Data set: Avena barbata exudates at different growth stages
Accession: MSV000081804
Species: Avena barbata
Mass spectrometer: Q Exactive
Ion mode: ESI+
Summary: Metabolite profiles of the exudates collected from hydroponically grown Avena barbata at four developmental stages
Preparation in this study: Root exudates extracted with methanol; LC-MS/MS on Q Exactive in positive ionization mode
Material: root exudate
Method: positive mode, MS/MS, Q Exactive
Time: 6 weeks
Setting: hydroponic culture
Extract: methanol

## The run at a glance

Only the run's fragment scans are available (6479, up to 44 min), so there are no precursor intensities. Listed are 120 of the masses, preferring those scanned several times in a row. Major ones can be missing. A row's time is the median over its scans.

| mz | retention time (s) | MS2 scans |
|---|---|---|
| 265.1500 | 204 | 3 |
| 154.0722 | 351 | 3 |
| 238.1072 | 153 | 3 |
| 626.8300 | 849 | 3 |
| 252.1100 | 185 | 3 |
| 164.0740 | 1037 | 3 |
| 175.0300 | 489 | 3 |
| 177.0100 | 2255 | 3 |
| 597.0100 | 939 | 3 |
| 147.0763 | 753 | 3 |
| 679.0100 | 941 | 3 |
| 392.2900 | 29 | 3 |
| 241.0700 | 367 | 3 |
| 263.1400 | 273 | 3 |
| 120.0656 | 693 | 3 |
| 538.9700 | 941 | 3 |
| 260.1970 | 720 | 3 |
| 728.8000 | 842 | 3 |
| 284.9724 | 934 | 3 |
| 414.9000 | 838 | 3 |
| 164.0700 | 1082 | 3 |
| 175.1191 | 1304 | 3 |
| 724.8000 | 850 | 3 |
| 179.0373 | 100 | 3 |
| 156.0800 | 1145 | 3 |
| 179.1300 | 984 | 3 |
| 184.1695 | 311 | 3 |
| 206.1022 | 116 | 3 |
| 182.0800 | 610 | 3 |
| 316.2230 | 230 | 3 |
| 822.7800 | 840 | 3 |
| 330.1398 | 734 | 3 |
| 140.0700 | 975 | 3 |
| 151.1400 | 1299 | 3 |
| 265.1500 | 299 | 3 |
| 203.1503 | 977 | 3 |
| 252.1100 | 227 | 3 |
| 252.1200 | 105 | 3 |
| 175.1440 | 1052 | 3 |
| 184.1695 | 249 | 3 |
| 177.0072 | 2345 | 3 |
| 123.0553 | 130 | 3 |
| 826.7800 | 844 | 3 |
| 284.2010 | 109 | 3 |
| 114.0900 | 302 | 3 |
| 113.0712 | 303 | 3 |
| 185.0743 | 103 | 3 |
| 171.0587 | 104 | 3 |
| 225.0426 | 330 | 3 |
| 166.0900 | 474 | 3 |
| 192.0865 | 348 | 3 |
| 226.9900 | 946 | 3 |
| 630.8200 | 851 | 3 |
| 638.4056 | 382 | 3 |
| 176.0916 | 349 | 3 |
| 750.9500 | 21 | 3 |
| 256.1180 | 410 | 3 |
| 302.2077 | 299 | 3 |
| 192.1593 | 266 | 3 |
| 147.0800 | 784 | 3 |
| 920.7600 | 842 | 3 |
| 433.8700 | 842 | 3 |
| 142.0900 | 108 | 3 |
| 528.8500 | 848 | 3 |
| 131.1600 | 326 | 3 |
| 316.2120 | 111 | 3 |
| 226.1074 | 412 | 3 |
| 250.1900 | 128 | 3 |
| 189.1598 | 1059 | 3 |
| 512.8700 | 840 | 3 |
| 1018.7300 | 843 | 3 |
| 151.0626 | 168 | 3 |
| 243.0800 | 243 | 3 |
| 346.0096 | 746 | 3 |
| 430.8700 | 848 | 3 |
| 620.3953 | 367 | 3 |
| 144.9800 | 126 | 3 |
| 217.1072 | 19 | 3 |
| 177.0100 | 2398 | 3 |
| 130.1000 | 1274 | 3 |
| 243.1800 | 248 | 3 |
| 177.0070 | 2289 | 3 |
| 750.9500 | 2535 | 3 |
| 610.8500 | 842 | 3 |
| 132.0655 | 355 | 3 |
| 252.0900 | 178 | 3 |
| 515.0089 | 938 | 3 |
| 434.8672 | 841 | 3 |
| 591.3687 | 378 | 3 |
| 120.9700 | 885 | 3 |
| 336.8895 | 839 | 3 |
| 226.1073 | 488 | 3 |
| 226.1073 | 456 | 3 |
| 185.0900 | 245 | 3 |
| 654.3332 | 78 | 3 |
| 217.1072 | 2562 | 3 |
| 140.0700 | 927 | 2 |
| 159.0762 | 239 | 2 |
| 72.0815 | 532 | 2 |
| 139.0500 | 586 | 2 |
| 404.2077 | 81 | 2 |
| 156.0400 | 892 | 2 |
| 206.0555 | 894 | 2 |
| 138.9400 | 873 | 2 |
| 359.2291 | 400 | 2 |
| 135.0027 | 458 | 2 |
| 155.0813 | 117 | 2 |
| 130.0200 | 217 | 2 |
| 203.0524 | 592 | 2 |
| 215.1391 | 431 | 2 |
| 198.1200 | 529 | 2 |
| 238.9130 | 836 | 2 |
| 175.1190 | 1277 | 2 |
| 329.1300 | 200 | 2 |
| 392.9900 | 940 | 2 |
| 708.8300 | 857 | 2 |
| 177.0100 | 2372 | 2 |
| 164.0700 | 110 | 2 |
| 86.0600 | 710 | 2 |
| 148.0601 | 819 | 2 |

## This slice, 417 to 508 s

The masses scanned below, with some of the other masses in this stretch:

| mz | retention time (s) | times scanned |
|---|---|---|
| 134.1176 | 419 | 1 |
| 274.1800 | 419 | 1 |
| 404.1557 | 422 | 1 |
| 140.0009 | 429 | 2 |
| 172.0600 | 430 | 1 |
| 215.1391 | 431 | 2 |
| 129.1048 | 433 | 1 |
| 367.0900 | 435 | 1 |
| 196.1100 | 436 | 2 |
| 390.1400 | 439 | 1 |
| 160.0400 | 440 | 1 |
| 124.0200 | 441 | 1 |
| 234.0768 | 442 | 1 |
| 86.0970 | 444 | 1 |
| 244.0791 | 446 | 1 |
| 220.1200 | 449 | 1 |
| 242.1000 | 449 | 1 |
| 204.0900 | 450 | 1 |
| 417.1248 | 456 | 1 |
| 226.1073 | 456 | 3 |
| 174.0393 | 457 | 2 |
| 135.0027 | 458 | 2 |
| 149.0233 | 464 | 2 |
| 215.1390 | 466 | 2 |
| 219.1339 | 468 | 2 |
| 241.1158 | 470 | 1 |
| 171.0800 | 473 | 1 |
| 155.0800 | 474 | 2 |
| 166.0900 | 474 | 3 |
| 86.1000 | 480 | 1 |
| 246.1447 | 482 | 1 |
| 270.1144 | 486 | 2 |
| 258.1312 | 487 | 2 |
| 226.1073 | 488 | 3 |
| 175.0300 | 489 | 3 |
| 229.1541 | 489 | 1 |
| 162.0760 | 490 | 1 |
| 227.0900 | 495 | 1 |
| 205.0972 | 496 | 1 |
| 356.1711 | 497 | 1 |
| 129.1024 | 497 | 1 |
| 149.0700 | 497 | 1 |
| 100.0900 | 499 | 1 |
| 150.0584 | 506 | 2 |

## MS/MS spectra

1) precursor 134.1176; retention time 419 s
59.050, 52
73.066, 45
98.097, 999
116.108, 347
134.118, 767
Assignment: Diisopropanolamine, C6H15NO2, [M+H]+, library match (level 2). SMILES CC(O)CNCC(C)O.
Annotated peaks:
- m/z 59.050 C3H7O+ (loss of C3H9NO)
- m/z 98.097 C6H12N+ (loss of 2 H2O)
- m/z 116.108 C6H14NO+ (loss of H2O)
- m/z 134.118 C6H16NO2+ (precursor)

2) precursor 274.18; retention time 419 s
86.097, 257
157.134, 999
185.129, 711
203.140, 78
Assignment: By mass alone: 86.097 C5H12N+.

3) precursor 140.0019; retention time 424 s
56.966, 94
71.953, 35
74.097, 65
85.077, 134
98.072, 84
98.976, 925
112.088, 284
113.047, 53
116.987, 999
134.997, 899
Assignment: Reads as inorganic or metal-containing ion. Confidence 0.80.

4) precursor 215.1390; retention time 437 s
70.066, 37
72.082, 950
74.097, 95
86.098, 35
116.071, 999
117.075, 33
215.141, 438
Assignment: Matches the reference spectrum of Valylproline. Formula C10H18N2O3, ion [M+H]+, structure CC(C)C(N)C(=O)N1CCCC1C(=O)O. (Carboxylic acids and derivatives).
Annotated peaks:
- m/z 70.066 C4H8N+ pyrrolinium (proline/pyrrolidine immonium)
- m/z 72.082 C4H10N+ valine immonium
- m/z 86.098 C5H12N+
- m/z 116.071 C5H10NO2+ from *N1CCCC1C(=O)O
- m/z 215.141 C10H19N2O3+ (precursor)

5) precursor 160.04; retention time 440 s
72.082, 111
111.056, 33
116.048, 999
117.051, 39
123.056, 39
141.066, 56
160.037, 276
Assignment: Unassigned.

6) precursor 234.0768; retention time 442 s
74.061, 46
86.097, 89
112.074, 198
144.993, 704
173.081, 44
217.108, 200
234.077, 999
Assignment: No annotation.

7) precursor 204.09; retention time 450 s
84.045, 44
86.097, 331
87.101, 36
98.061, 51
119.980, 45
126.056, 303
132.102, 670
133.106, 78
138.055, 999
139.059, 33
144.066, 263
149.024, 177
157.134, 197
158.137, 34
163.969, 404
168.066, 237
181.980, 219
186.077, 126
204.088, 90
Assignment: By mass alone: 138.055 C7H8NO2+, 98.061 C5H8NO+, 86.097 C5H12N+.

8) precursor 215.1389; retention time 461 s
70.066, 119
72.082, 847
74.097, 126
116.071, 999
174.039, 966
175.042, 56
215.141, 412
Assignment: By mass alone: 116.071 C5H10NO2+, 74.097 C4H12N+, 72.082 C4H10N+, 70.066 C4H8N+.

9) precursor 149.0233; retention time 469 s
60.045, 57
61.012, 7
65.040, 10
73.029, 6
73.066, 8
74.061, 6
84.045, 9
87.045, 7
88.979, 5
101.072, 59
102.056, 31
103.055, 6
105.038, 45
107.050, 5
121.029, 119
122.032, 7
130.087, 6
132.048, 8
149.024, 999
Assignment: By mass alone: 102.056 C4H8NO2+, 87.045 C4H7O2+, 84.045 C4H6NO+, 74.061 C3H8NO+, 73.029 C3H5O2+, 65.040 C5H5+, 60.045 C2H6NO+.

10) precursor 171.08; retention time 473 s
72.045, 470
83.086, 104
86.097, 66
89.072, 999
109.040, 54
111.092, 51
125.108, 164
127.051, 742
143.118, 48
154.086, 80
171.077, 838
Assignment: By mass alone: 83.086 C6H11+.

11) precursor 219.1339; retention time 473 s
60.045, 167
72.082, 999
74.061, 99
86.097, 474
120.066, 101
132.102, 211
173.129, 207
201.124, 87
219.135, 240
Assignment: C9H18N2O4, [M+H]+: Ser-Ile or an isomer (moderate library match). CCC(C)C(NC(=O)C(N)CO)C(=O)O.
Annotated peaks:
- m/z 60.045 C2H6NO+
- m/z 72.082 C4H10N+
- m/z 74.061 C3H8NO+
- m/z 86.097 C5H12N+
- m/z 120.066 C4H10NO3+ (loss of C5H9NO)
- m/z 132.102 C6H14NO2+ (loss of C3H5NO2)
- m/z 173.129 C8H17N2O2+ (loss of CH2O2)
- m/z 201.124 C9H17N2O3+ (loss of H2O)
- m/z 219.135 C9H19N2O4+ (precursor)

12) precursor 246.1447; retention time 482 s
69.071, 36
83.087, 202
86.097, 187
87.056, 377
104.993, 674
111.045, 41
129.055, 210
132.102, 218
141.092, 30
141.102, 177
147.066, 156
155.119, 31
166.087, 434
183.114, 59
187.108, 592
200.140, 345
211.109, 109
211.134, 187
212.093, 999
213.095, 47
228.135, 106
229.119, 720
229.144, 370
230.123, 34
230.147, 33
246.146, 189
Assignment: Level 3: C10H19N3O4 | [M+H]+ | Asparaginyl-Isoleucine or isomer | O=C(NC(C(=O)O)C(C)CC)C(N)CC(N)=O. Compound class: Carboxylic acids and derivatives.
Annotated peaks:
- m/z 86.097 C5H12N+
- m/z 87.056 C3H7N2O+
- m/z 132.102 C6H14NO2+
- m/z 141.102 C7H13N2O+
- m/z 155.119 C8H15N2O+ (loss of C2H5NO3)
- m/z 166.087 C9H12NO2+
- m/z 183.114 C9H15N2O2+ (loss of CH5NO2)
- m/z 187.108 C8H15N2O3+ (loss of C2H5NO)
- m/z 200.140 C9H18N3O2+ (loss of CH2O2)
- m/z 211.109 C10H15N2O3+ (loss of H2O + NH3)
- m/z 228.135 C10H18N3O3+ (loss of H2O)
- m/z 229.119 C10H17N2O4+ (loss of NH3)
- m/z 246.146 C10H20N3O4+ (precursor)

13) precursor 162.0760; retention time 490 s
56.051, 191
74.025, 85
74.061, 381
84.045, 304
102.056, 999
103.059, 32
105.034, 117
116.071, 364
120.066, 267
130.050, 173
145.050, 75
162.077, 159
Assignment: C6H11NO4, [M+H]+: O-Acetyl-L-homoserine or an isomer (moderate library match). CC(=O)OCCC(N)C(=O)O. Class: Carboxylic acids and derivatives.
Annotated peaks:
- m/z 56.051 C3H6N+
- m/z 74.025 C2H4NO2+ (loss of C4H8O2)
- m/z 74.061 C3H8NO+ (loss of C3H4O3)
- m/z 84.045 C4H6NO+ (loss of C2H6O3)
- m/z 102.056 C4H8NO2+ (loss of C2H4O2)
- m/z 120.066 C4H10NO3+ (loss of C2H2O)
- m/z 162.077 C6H12NO4+ (precursor)

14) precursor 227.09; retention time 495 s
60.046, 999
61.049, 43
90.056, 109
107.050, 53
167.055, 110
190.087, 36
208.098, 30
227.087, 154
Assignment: By mass alone: 90.056 C3H8NO2+.

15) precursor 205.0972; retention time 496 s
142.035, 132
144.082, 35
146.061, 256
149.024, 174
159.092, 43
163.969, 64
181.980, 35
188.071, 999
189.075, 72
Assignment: Putatively Tryptophan (C11H12N2O2, [M+H]+): NC(Cc1c[nH]c2ccccc12)C(=O)O Alternative with the same formula: O=C(O)CNCc1c[nH]c2ccccc12.
Annotated peaks:
- m/z 144.082 C10H10N+ (loss of CH3NO2)
- m/z 146.061 C9H8NO+ (loss of C2H5NO)
- m/z 159.092 C10H11N2+ (loss of CH2O2)
- m/z 188.071 C11H10NO2+ (loss of NH3)

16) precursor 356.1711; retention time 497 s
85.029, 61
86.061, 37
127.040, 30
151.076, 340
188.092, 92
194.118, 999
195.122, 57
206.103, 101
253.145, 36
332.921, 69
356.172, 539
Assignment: By mass alone: 85.029 C4H5O2+.

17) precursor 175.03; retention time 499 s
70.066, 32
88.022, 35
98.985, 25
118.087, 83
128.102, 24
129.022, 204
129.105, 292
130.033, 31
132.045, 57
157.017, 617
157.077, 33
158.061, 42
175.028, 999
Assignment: Unknown.

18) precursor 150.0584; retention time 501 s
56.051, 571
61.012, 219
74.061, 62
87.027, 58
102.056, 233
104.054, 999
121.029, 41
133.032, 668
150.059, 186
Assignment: Level 2: Methionine | C5H11NO2S | [M+H]+ | CSCCC(N)C(=O)O.
Annotated peaks:
- m/z 56.051 C3H6N+ (loss of C2H6O2S)
- m/z 61.012 C2H5S+ (loss of C3H7NO2)
- m/z 74.061 C3H8NO+ (loss of C2H4OS)
- m/z 87.027 C4H7S+ (loss of CH5NO2)
- m/z 102.056 C4H8NO2+ (loss of CH4S)
- m/z 104.054 C4H10NS+ (loss of CH2O2)
- m/z 133.032 C5H9O2S+ (loss of NH3)
- m/z 150.059 C5H12NO2S+ (precursor)

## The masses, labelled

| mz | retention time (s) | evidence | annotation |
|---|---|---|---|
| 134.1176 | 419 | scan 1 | putatively Diisopropanolamine, C6H15NO2 [M+H]+, usually a lab contaminant |
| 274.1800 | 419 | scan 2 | unknown |
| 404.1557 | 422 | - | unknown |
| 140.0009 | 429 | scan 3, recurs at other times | probably an inorganic or metal-containing ion (perhaps background, or a peak's tail) |
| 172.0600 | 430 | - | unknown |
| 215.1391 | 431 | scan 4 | putatively Valylproline, C10H18N2O3 [M+H]+ |
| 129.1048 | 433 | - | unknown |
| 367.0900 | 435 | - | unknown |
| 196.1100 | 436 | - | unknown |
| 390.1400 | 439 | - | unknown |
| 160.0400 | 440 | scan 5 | unknown |
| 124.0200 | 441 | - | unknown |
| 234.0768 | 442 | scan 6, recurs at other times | unknown (perhaps background, or a peak's tail) |
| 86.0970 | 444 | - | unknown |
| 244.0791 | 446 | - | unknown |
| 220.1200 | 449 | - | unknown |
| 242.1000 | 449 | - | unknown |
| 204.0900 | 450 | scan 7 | unknown |
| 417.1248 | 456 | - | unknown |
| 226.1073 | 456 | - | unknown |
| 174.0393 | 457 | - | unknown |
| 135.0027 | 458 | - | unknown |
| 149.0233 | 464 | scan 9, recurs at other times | unknown (perhaps background, or a peak's tail) |
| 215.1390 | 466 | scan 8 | unknown |
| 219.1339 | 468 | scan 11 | tentatively Ser-Ile or an isomer, C9H18N2O4 [M+H]+ |
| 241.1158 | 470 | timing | probably [M+Na]+ of the molecule that gives 219.1339 (tentatively Ser-Ile or an isomer) |
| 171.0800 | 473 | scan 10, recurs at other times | unknown (perhaps background, or a peak's tail) |
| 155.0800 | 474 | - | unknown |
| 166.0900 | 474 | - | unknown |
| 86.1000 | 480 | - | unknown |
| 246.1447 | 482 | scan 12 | tentatively Asparaginyl-Isoleucine or an isomer, C10H19N3O4 [M+H]+ |
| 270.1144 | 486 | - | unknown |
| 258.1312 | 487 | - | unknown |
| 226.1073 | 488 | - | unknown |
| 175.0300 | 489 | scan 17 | unknown |
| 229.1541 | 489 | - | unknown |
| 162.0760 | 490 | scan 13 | tentatively O-Acetyl-L-homoserine or an isomer, C6H11NO4 [M+H]+ |
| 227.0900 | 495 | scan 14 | unknown |
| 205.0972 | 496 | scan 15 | putatively Tryptophan or an isomer, C11H12N2O2 [M+H]+ |
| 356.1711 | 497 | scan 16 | unknown |
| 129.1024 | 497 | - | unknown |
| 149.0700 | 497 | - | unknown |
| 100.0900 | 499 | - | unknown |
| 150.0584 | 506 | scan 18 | putatively Methionine, C5H11NO2S [M+H]+ |

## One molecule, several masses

- At 468 s, 2 masses probably come from one molecule, tentatively Ser-Ile or an isomer (C9H18N2O4): 219.1339 [M+H]+ and 241.1158 [M+Na]+.